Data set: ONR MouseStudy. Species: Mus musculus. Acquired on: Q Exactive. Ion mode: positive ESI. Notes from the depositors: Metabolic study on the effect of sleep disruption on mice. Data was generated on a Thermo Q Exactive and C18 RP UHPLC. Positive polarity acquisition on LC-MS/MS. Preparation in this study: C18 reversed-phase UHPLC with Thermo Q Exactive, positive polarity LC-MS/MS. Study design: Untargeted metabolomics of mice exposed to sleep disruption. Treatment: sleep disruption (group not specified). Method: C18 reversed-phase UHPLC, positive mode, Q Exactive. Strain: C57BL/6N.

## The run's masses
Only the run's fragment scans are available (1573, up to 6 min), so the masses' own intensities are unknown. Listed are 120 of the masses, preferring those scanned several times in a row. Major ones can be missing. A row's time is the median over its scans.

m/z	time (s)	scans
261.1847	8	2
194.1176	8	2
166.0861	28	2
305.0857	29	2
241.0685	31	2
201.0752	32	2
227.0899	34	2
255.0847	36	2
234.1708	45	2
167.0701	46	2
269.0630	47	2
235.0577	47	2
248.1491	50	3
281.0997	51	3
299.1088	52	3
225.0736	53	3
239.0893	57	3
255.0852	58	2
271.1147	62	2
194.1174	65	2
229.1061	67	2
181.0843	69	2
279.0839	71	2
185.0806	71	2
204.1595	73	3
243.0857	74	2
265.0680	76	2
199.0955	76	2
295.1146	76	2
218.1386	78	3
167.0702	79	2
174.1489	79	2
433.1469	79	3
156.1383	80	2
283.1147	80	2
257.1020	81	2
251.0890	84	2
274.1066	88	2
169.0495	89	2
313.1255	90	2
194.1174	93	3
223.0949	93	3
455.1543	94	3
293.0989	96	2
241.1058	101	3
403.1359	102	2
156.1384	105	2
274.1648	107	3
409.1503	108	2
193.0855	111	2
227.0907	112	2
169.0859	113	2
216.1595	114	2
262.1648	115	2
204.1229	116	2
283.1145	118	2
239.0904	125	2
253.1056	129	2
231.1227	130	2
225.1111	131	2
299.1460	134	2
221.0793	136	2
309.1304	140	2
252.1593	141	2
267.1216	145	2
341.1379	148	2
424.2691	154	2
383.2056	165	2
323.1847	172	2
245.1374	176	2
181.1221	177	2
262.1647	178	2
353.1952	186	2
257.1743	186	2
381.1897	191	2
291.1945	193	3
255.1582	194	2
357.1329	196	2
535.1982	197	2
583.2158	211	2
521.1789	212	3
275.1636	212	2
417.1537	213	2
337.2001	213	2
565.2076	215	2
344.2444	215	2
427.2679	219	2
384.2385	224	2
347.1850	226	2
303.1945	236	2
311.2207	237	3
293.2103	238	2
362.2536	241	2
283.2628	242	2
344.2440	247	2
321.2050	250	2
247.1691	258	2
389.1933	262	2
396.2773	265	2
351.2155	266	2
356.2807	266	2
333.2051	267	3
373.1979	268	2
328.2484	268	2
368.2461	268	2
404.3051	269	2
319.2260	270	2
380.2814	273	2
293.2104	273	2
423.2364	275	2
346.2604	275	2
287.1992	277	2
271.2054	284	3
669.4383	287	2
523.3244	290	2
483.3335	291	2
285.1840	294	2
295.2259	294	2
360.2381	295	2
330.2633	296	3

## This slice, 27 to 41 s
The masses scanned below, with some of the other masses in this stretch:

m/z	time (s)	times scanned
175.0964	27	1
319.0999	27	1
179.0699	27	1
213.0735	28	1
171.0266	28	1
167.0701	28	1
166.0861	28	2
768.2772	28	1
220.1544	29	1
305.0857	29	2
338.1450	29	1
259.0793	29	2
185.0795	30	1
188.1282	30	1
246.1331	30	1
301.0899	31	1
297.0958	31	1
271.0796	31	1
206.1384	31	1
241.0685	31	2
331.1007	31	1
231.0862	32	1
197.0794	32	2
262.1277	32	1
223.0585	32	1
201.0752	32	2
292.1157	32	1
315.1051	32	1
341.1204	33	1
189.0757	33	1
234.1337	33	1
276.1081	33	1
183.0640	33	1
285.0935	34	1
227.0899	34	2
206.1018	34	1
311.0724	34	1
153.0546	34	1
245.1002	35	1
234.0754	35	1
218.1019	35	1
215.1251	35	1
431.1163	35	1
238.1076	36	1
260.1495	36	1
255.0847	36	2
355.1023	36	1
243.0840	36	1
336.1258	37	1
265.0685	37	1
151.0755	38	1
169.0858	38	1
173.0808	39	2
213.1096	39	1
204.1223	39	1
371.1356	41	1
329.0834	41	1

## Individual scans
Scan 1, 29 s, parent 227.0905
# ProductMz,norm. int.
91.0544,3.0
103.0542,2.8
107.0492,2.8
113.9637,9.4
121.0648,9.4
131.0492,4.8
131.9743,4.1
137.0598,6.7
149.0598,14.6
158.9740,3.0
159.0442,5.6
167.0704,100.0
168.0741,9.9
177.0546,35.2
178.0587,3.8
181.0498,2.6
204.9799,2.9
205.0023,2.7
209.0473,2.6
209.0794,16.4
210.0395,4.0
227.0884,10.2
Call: The ion is C11H15O5+.
Annotated peaks: 121.0648 C8H9O+ | 131.0492 C9H7O+ | 137.0598 C8H9O2+ loss of C3H6O3 | 149.0598 C9H9O2+ loss of C2H6O3 | 159.0442 C10H7O2+ | 167.0704 C9H11O3+ loss of C2H4O2 | 177.0546 C10H9O3+ | 209.0794 C11H13O4+ loss of H2O

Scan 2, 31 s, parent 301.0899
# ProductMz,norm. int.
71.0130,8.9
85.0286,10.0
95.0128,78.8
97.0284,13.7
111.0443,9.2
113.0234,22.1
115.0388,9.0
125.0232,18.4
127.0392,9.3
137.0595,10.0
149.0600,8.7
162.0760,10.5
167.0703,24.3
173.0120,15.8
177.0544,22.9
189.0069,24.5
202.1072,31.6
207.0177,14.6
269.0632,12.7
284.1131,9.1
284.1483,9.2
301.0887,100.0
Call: Losses from the precursor: CH4O to 269.0632. Fragments with one fitting formula: 115.0388 C5H7O3+, 113.0234 C5H5O3+, 95.0128 C5H3O2+, 85.0286 C4H5O2+, 71.0130 C3H3O2+. Candidate ion formulas, none certain: C7H18N4O7P+, score 0.10.

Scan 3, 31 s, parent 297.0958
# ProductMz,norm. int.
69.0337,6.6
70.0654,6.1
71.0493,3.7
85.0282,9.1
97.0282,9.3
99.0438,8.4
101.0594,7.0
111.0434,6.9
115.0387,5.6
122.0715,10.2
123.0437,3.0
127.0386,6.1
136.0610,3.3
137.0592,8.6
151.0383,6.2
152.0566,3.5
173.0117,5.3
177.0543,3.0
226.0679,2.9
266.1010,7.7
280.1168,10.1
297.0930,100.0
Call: Losses from the precursor: C6H10O4 to 151.0383. Fragments with one fitting formula: 115.0387 C5H7O3+, 85.0282 C4H5O2+, 70.0654 C4H8N+.

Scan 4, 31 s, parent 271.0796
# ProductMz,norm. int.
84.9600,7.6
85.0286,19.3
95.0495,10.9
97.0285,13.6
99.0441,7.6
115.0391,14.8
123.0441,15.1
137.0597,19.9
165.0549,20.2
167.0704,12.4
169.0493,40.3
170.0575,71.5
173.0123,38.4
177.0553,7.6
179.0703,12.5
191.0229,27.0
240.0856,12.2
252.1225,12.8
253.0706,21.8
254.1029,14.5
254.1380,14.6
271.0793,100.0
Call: Tentative composition C12H15O7+. A better scan would help confirm this.
Annotated peaks: 85.0286 C4H5O2+ | 95.0495 C6H7O+ | 97.0285 C5H5O2+ | 99.0441 C5H7O2+ | 115.0391 C5H7O3+ | 123.0441 C7H7O2+ | 137.0597 C8H9O2+ | 165.0549 C9H9O3+ | 167.0704 C9H11O3+ | 169.0493 C8H9O4+ | 177.0553 C10H9O3+ loss of C2H6O4 | 179.0703 C10H11O3+ loss of C2H4O4 | 253.0706 C12H13O6+ loss of H2O | 271.0793 C12H15O7+ precursor

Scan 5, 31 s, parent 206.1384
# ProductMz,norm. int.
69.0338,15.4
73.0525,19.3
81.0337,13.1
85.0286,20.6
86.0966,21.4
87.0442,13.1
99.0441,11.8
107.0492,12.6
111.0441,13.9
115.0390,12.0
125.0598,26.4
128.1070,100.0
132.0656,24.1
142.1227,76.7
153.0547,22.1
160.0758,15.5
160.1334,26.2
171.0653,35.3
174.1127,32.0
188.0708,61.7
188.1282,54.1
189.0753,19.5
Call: The ion is C9H20NO4+. Likely class: Carboxylic acids and derivatives.
Annotated peaks: 69.0338 C4H5O+ | 81.0337 C5H5O+ | 85.0286 C4H5O2+ | 86.0966 C5H12N+ | 87.0442 C4H7O2+ | 99.0441 C5H7O2+ | 107.0492 C7H7O+ | 111.0441 C6H7O2+ | 125.0598 C7H9O2+ | 128.1070 C7H14NO+ loss of C2H6O3 | 132.0656 C5H10NO3+ loss of C4H10O | 142.1227 C8H16NO+ loss of CH2O2 + H2O | 160.1334 C8H18NO2+ loss of CH2O2 | 174.1127 C8H16NO3+ loss of CH4O | 188.1282 C9H18NO3+ loss of H2O

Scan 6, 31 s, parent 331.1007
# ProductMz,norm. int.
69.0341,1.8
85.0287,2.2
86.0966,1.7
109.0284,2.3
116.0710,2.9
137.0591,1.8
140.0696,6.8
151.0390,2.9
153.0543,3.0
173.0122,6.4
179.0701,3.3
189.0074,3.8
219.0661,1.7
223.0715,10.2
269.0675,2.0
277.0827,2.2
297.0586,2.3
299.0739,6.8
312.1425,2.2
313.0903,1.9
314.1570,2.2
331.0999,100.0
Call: Losses from the precursor: H2O to 313.0903, CH4O to 299.0739, C6H12O6 to 151.0390. Fragments with one fitting formula: 116.0710 C5H10NO2+, 86.0966 C5H12N+, 85.0287 C4H5O2+. Candidate ion formulas, none certain: C8H20N4O8P+, score 0.09.

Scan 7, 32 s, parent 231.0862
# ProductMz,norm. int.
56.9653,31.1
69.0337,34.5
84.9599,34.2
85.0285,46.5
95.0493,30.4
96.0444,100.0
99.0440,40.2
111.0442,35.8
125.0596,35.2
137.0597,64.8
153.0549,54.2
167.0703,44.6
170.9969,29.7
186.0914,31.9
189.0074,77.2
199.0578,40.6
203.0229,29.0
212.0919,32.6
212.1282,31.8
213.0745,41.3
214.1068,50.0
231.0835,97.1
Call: Losses from the precursor: CH2O2 + H2O to 167.0703, C5H8O4 to 99.0440, C6H10O4 to 85.0285, C6H10O5 to 69.0337. Fragments with one fitting formula: 85.0285 C4H5O2+.

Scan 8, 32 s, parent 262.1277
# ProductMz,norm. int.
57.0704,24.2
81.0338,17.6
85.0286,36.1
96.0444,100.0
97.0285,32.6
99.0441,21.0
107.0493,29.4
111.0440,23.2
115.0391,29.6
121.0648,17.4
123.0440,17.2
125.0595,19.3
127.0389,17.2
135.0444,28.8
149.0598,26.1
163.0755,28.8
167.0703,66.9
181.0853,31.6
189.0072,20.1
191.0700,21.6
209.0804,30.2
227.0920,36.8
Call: Tentative composition C11H20NO6+. A better scan would help confirm this.
Annotated peaks: 57.0704 C4H9+ | 81.0338 C5H5O+ | 85.0286 C4H5O2+ | 96.0444 C5H6NO+ | 97.0285 C5H5O2+ | 99.0441 C5H7O2+ | 107.0493 C7H7O+ | 111.0440 C6H7O2+ | 115.0391 C5H7O3+ | 121.0648 C8H9O+ | 123.0440 C7H7O2+ | 125.0595 C7H9O2+ | 127.0389 C6H7O3+ | 135.0444 C8H7O2+ | 149.0598 C9H9O2+ | 163.0755 C10H11O2+ | 167.0703 C9H11O3+ | 181.0853 C10H13O3+ | 191.0700 C11H11O3+ | 209.0804 C11H13O4+ loss of 2 H2O + NH3 | 227.0920 C11H15O5+ loss of H2O + NH3

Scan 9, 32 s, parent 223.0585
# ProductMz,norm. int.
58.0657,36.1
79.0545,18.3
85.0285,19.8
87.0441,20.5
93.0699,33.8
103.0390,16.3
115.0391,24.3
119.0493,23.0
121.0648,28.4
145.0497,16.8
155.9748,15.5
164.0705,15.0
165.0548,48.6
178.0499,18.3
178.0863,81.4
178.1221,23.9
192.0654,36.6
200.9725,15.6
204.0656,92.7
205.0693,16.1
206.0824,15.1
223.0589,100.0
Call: The ion is C9H12NaO5+. This ion alone may not settle the call.

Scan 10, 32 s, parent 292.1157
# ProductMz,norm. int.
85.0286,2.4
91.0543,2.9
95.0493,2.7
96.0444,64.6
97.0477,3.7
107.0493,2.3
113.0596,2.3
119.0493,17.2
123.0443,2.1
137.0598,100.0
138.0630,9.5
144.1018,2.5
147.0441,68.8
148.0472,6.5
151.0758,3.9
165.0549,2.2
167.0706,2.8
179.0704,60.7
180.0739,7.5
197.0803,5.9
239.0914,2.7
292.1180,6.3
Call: Tentative composition C15H18NO5+.
Annotated peaks: 96.0444 C5H6NO+ | 119.0493 C8H7O+ | 137.0598 C8H9O2+ | 147.0441 C9H7O2+ | 179.0704 C10H11O3+ | 197.0803 C10H13O4+ loss of C5H5NO | 292.1180 C15H18NO5+ precursor

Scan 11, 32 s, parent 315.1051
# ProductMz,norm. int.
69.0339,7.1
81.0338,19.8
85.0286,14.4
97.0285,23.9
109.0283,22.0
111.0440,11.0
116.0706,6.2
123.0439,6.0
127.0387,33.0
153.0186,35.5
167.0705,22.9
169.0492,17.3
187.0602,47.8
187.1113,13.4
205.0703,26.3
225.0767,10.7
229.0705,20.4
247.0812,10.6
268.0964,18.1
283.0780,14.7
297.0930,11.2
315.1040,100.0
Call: Tentative composition C12H20NaO8+. A better scan would help confirm this.
Annotated peaks: 69.0339 C4H5O+ | 81.0338 C5H5O+ | 85.0286 C4H5O2+ | 97.0285 C5H5O2+ | 109.0283 C6H5O2+ | 111.0440 C6H7O2+ | 123.0439 C7H7O2+ | 127.0387 C6H7O3+ | 153.0186 C7H5O4+ | 167.0705 C9H11O3+ | 169.0492 C8H9O4+ | 187.0602 C8H11O5+ | 205.0703 C8H13O6+ | 225.0767 C11H13O5+ | 229.0705 C10H13O6+ | 247.0812 C10H15O7+ loss of C2H5NaO | 283.0780 C11H16NaO7+ loss of CH4O | 297.0930 C12H18NaO7+ loss of H2O | 315.1040 C12H20NaO8+ precursor

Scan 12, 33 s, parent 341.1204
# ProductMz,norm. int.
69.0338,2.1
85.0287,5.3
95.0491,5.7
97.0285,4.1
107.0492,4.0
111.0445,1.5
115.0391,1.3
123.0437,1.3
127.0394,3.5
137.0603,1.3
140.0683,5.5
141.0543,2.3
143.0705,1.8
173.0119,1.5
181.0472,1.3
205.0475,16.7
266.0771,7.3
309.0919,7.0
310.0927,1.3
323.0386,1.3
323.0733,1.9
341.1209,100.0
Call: Tentative composition C14H22NaO8+. A better scan would help confirm this.
Annotated peaks: 69.0338 C4H5O+ | 85.0287 C4H5O2+ | 95.0491 C6H7O+ | 97.0285 C5H5O2+ | 107.0492 C7H7O+ | 111.0445 C6H7O2+ | 115.0391 C5H7O3+ | 123.0437 C7H7O2+ | 127.0394 C6H7O3+ | 137.0603 C8H9O2+ | 141.0543 C7H9O3+ | 143.0705 C7H11O3+ | 181.0472 C7H10NaO4+ | 205.0475 C9H10NaO4+ | 341.1209 C14H22NaO8+ precursor

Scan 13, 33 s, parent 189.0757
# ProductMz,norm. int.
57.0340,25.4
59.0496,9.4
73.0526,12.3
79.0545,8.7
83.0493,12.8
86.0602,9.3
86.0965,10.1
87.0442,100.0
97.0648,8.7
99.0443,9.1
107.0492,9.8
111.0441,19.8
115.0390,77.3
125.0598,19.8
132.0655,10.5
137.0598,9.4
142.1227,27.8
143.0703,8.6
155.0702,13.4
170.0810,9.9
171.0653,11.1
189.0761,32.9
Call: Losses from the precursor: H2O to 171.0653, CH2O2 + H2O to 125.0598, C5H8O4 to 57.0340. Fragments with one fitting formula: 132.0655 C5H10NO3+, 115.0390 C5H7O3+, 87.0442 C4H7O2+, 86.0602 C4H8NO+, 79.0545 C6H7+, 59.0496 C3H7O+, 57.0340 C3H5O+.

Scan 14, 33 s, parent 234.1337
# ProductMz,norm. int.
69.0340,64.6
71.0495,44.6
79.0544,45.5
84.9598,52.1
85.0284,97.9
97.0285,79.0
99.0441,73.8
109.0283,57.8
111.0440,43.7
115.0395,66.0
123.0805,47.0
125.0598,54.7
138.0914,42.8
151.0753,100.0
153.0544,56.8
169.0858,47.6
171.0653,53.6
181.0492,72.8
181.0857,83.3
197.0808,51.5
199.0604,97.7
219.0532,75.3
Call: Tentative composition C10H20NO5+.
Annotated peaks: 69.0340 C4H5O+ | 71.0495 C4H7O+ | 79.0544 C6H7+ | 85.0284 C4H5O2+ | 97.0285 C5H5O2+ | 99.0441 C5H7O2+ | 109.0283 C6H5O2+ | 111.0440 C6H7O2+ | 115.0395 C5H7O3+ | 123.0805 C8H11O+ | 125.0598 C7H9O2+ | 151.0753 C9H11O2+ | 153.0544 C8H9O3+ | 169.0858 C9H13O3+ | 171.0653 C8H11O4+ | 181.0857 C10H13O3+ loss of 2 H2O + NH3

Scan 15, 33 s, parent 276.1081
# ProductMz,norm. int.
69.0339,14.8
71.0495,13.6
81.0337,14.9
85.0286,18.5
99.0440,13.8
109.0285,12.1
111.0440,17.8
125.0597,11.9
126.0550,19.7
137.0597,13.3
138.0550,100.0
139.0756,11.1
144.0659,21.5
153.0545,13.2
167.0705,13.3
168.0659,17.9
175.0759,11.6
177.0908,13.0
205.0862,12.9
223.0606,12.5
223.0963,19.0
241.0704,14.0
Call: Tentative composition C11H18NO7+.
Annotated peaks: 69.0339 C4H5O+ | 71.0495 C4H7O+ | 81.0337 C5H5O+ | 85.0286 C4H5O2+ | 99.0440 C5H7O2+ | 109.0285 C6H5O2+ | 111.0440 C6H7O2+ | 125.0597 C7H9O2+ | 126.0550 C6H8NO2+ | 137.0597 C8H9O2+ | 138.0550 C7H8NO2+ | 139.0756 C8H11O2+ | 144.0659 C6H10NO3+ | 153.0545 C8H9O3+ | 167.0705 C9H11O3+ | 168.0659 C8H10NO3+ | 223.0606 C11H11O5+ loss of 2 H2O + NH3 | 241.0704 C11H13O6+ loss of H2O + NH3

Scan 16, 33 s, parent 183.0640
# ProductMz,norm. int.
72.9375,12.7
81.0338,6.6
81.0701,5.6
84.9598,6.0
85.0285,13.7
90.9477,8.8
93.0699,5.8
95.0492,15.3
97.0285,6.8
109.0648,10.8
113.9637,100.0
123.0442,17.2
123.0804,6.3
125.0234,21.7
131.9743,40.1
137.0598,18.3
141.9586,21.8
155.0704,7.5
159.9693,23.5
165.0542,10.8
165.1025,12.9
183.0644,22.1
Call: Ion C9H11O4+, likely [M+H]+ of C9H10O4; structure open. Some main peaks are unassigned, so the spectrum may be mixed.

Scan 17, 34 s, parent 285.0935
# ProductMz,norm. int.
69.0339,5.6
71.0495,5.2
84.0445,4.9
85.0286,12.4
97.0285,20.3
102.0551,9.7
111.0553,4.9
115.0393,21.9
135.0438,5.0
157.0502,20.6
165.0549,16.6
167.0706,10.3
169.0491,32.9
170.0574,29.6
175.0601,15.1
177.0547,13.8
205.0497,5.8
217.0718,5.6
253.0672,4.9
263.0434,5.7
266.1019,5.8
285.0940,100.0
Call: Losses from the precursor: CH4O to 253.0672. Fragments with one fitting formula: 115.0393 C5H7O3+, 85.0286 C4H5O2+, 84.0445 C4H6NO+.

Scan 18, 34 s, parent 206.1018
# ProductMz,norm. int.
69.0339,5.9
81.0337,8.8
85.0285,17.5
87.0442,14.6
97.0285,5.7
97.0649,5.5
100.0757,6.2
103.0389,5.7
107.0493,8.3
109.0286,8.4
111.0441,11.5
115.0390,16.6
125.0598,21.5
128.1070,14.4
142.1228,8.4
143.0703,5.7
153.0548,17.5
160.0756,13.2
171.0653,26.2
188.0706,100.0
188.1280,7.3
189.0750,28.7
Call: Tentative composition C8H16NO5+.

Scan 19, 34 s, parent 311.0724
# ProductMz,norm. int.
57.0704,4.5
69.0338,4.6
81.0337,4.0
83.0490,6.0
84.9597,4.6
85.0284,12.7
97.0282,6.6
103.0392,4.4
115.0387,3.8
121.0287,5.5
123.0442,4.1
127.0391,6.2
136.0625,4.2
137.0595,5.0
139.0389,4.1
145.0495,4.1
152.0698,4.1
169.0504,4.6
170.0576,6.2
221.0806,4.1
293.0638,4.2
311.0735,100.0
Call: Ion C12H16NaO8+, likely [M+Na]+ of C12H16O8; structure open. A better scan would help confirm this.
Annotated peaks: 57.0704 C4H9+ | 69.0338 C4H5O+ | 81.0337 C5H5O+ | 83.0490 C5H7O+ | 85.0284 C4H5O2+ | 97.0282 C5H5O2+ | 103.0392 C4H7O3+ | 115.0387 C5H7O3+ | 121.0287 C7H5O2+ | 123.0442 C7H7O2+ | 127.0391 C6H7O3+ | 137.0595 C8H9O2+ | 139.0389 C7H7O3+ | 145.0495 C6H9O4+ | 169.0504 C8H9O4+ | 293.0638 C12H14NaO7+ loss of H2O | 311.0735 C12H16NaO8+ precursor
Candidates for C12H16O8 [M+Na]+, with the chance of each: 2-(2,4-dihydroxyphenoxy)-6-(hydroxymethyl)oxane-3,4,5-triol, OCC1OC(Oc2ccc(O)cc2O)C(O)C(O)C1O: 0.17 | 2-(2,5-dihydroxyphenoxy)-6-(hydroxymethyl)oxane-3,4,5-triol, OCC1OC(Oc2cc(O)ccc2O)C(O)C(O)C1O: 0.09 | O=C1OC2C(OC(CO)C(O)C2O)OC12C=CC(O)C2: 0.04 | 2-(2,3-dihydroxyphenoxy)-6-(hydroxymethyl)oxane-3,4,5-triol, OCC1OC(Oc2cccc(O)c2O)C(O)C(O)C1O: 0.04 | not listed: 0.66

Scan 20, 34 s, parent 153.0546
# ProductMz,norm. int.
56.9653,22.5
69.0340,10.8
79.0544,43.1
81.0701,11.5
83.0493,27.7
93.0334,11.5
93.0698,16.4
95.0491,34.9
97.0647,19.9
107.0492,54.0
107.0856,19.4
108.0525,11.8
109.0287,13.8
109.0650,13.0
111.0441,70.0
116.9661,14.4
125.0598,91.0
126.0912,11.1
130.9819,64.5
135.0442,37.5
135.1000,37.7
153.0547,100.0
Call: The ion is C8H9O3+.
Annotated peaks: 69.0340 C4H5O+ loss of C4H4O2 | 79.0544 C6H7+ loss of C2H2O3 | 81.0701 C6H9+ loss of C2O3 | 83.0493 C5H7O+ loss of C3H2O2 | 93.0334 C6H5O+ loss of C2H4O2 | 95.0491 C6H7O+ loss of C2H2O2 | 97.0647 C6H9O+ loss of C2O2 | 107.0492 C7H7O+ loss of CH2O2 | 109.0287 C6H5O2+ loss of C2H4O | 109.0650 C7H9O+ loss of CO2 | 111.0441 C6H7O2+ loss of C2H2O | 125.0598 C7H9O2+ loss of CO | 135.0442 C8H7O2+ loss of H2O | 153.0547 C8H9O3+ precursor

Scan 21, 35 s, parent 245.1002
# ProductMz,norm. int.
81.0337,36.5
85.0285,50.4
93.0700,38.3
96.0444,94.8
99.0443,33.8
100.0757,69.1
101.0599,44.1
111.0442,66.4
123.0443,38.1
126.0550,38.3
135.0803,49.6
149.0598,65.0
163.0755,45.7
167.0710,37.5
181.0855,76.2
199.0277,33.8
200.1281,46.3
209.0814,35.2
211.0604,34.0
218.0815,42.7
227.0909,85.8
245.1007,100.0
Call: Tentative composition C11H17O6+. This ion alone may not settle the call.
Annotated peaks: 81.0337 C5H5O+ | 85.0285 C4H5O2+ | 93.0700 C7H9+ | 99.0443 C5H7O2+ | 101.0599 C5H9O2+ | 111.0442 C6H7O2+ | 123.0443 C7H7O2+ | 135.0803 C9H11O+ | 149.0598 C9H9O2+ | 163.0755 C10H11O2+ | 167.0710 C9H11O3+ loss of C2H6O3 | 181.0855 C10H13O3+ loss of CH2O2 + H2O | 209.0814 C11H13O4+ loss of 2 H2O | 211.0604 C10H11O5+ | 227.0909 C11H15O5+ loss of H2O | 245.1007 C11H17O6+ precursor

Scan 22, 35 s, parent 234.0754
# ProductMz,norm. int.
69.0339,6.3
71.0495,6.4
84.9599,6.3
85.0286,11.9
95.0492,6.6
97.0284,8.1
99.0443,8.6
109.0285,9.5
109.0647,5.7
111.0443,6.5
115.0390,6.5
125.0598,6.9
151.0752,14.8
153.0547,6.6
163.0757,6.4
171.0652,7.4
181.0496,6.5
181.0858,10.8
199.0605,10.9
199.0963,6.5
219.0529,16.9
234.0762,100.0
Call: Tentative composition C12H12NO4+.
Annotated peaks: 69.0339 C4H5O+ | 71.0495 C4H7O+ | 85.0286 C4H5O2+ | 95.0492 C6H7O+ | 97.0284 C5H5O2+ | 99.0443 C5H7O2+ | 109.0285 C6H5O2+ | 109.0647 C7H9O+ | 111.0443 C6H7O2+ | 115.0390 C5H7O3+ | 125.0598 C7H9O2+ | 151.0752 C9H11O2+ loss of C3HNO2 | 153.0547 C8H9O3+ loss of C4H3NO | 163.0757 C10H11O2+ loss of C2HNO2 | 181.0496 C9H9O4+ loss of C3H3N | 234.0762 C12H12NO4+ precursor

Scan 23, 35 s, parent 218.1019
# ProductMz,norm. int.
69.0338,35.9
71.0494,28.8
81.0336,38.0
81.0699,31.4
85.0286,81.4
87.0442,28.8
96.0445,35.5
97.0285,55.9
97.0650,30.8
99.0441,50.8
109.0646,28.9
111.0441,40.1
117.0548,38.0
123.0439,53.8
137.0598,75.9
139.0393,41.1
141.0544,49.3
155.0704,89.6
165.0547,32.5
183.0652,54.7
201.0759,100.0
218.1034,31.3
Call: The ion is C9H16NO5+.
Annotated peaks: 69.0338 C4H5O+ | 71.0494 C4H7O+ | 81.0336 C5H5O+ | 81.0699 C6H9+ | 85.0286 C4H5O2+ | 87.0442 C4H7O2+ | 97.0285 C5H5O2+ | 97.0650 C6H9O+ | 99.0441 C5H7O2+ | 109.0646 C7H9O+ | 111.0441 C6H7O2+ | 117.0548 C5H9O3+ | 123.0439 C7H7O2+ | 137.0598 C8H9O2+ | 139.0393 C7H7O3+ | 141.0544 C7H9O3+ loss of C2H7NO2 | 155.0704 C8H11O3+ loss of CH5NO2 | 165.0547 C9H9O3+ loss of 2 H2O + NH3 | 183.0652 C9H11O4+ loss of H2O + NH3 | 201.0759 C9H13O5+ loss of NH3 | 218.1034 C9H16NO5+ precursor

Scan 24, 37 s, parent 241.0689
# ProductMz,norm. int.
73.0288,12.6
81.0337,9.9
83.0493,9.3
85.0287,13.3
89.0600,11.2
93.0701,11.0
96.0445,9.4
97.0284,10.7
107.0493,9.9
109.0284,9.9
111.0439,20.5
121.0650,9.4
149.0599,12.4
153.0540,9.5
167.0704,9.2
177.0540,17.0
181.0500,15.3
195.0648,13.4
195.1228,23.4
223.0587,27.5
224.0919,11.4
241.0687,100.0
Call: Tentative composition C11H13O6+.
Annotated peaks: 73.0288 C3H5O2+ | 81.0337 C5H5O+ | 83.0493 C5H7O+ | 85.0287 C4H5O2+ | 89.0600 C4H9O2+ | 93.0701 C7H9+ | 97.0284 C5H5O2+ | 107.0493 C7H7O+ | 109.0284 C6H5O2+ | 111.0439 C6H7O2+ | 121.0650 C8H9O+ | 149.0599 C9H9O2+ loss of C2H4O4 | 153.0540 C8H9O3+ loss of C3H4O3 | 167.0704 C9H11O3+ loss of C2H2O3 | 177.0540 C10H9O3+ loss of CH2O2 + H2O | 181.0500 C9H9O4+ loss of C2H4O2 | 195.0648 C10H11O4+ loss of CH2O2 | 223.0587 C11H11O5+ loss of H2O | 241.0687 C11H13O6+ precursor

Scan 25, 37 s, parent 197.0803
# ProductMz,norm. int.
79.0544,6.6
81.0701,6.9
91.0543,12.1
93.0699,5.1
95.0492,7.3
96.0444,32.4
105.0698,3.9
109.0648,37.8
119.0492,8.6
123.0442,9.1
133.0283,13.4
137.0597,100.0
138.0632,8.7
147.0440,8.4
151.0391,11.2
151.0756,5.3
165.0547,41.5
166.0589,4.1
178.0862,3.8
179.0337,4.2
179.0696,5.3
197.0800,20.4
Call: The ion is C10H13O4+.
Annotated peaks: 79.0544 C6H7+ | 81.0701 C6H9+ | 91.0543 C7H7+ | 93.0699 C7H9+ | 95.0492 C6H7O+ | 109.0648 C7H9O+ loss of C3H4O3 | 119.0492 C8H7O+ loss of C2H6O3 | 123.0442 C7H7O2+ loss of C3H6O2 | 133.0283 C8H5O2+ | 137.0597 C8H9O2+ loss of C2H4O2 | 147.0440 C9H7O2+ | 151.0391 C8H7O3+ loss of C2H6O | 151.0756 C9H11O2+ loss of CH2O2 | 165.0547 C9H9O3+ loss of CH4O | 179.0696 C10H11O3+ loss of H2O | 197.0800 C10H13O4+ precursor

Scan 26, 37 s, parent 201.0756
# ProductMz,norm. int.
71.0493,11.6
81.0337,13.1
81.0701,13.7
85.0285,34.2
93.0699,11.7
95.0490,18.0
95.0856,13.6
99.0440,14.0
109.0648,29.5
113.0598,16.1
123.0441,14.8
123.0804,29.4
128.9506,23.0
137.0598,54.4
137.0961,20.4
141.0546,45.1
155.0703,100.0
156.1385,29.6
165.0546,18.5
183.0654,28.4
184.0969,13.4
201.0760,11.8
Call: The ion is C9H13O5+.
Annotated peaks: 71.0493 C4H7O+ | 81.0337 C5H5O+ | 81.0701 C6H9+ | 85.0285 C4H5O2+ | 93.0699 C7H9+ | 95.0490 C6H7O+ | 95.0856 C7H11+ | 99.0440 C5H7O2+ | 109.0648 C7H9O+ loss of C2H4O4 | 113.0598 C6H9O2+ loss of C3H4O3 | 123.0441 C7H7O2+ loss of C2H6O3 | 123.0804 C8H11O+ loss of CH2O4 | 137.0598 C8H9O2+ loss of CH2O2 + H2O | 141.0546 C7H9O3+ loss of C2H4O2 | 155.0703 C8H11O3+ loss of CH2O2 | 165.0546 C9H9O3+ loss of 2 H2O | 183.0654 C9H11O4+ loss of H2O | 201.0760 C9H13O5+ precursor

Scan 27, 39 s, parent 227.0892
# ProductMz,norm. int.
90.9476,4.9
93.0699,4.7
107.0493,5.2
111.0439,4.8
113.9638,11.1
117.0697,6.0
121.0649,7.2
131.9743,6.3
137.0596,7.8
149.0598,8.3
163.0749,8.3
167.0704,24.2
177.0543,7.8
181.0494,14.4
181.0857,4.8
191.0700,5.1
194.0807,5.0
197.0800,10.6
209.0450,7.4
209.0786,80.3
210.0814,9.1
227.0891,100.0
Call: Losses from the precursor: H2O to 209.0786, CH2O to 197.0800. Fragments with one fitting formula: 117.0697 C9H9+.

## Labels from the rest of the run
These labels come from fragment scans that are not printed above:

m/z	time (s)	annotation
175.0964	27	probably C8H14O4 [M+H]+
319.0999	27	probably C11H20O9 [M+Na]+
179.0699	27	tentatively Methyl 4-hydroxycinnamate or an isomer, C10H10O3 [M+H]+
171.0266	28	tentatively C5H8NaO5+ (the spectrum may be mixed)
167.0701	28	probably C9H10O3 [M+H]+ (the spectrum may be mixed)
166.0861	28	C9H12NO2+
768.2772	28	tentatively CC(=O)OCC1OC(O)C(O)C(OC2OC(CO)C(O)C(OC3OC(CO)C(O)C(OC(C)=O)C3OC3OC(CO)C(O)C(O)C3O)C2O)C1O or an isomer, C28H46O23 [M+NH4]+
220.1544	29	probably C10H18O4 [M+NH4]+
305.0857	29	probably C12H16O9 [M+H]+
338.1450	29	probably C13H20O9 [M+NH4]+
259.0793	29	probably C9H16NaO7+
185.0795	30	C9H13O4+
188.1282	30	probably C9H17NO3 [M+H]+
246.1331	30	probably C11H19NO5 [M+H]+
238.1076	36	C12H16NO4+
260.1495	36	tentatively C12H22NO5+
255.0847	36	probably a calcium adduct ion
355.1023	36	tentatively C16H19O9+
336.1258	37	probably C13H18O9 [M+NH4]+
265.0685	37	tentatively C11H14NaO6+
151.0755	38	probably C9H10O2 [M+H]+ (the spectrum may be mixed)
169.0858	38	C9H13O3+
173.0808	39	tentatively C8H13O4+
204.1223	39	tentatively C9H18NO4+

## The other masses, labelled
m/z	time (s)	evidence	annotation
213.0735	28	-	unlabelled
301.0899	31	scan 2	unlabelled
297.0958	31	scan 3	unlabelled
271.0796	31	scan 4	tentatively C12H15O7+
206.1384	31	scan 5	C9H20NO4+
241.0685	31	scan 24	tentatively C11H13O6+
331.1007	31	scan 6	unlabelled
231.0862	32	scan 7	unlabelled
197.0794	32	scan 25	C10H13O4+
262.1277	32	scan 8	tentatively C11H20NO6+
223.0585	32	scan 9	probably C9H12NaO5+
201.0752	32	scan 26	C9H13O5+
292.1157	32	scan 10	tentatively C15H18NO5+
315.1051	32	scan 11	tentatively C12H20NaO8+
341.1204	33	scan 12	tentatively C14H22NaO8+
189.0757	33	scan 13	unlabelled
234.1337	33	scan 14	tentatively C10H20NO5+
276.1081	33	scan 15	tentatively C11H18NO7+
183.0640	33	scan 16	probably C9H10O4 [M+H]+ (the spectrum may be mixed)
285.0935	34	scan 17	unlabelled
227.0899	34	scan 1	C11H15O5+
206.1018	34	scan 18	tentatively C8H16NO5+
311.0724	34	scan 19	probably C12H16O8 [M+Na]+
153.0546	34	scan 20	C8H9O3+
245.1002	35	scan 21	tentatively C11H17O6+
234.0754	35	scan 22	tentatively C12H12NO4+
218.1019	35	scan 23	C9H16NO5+
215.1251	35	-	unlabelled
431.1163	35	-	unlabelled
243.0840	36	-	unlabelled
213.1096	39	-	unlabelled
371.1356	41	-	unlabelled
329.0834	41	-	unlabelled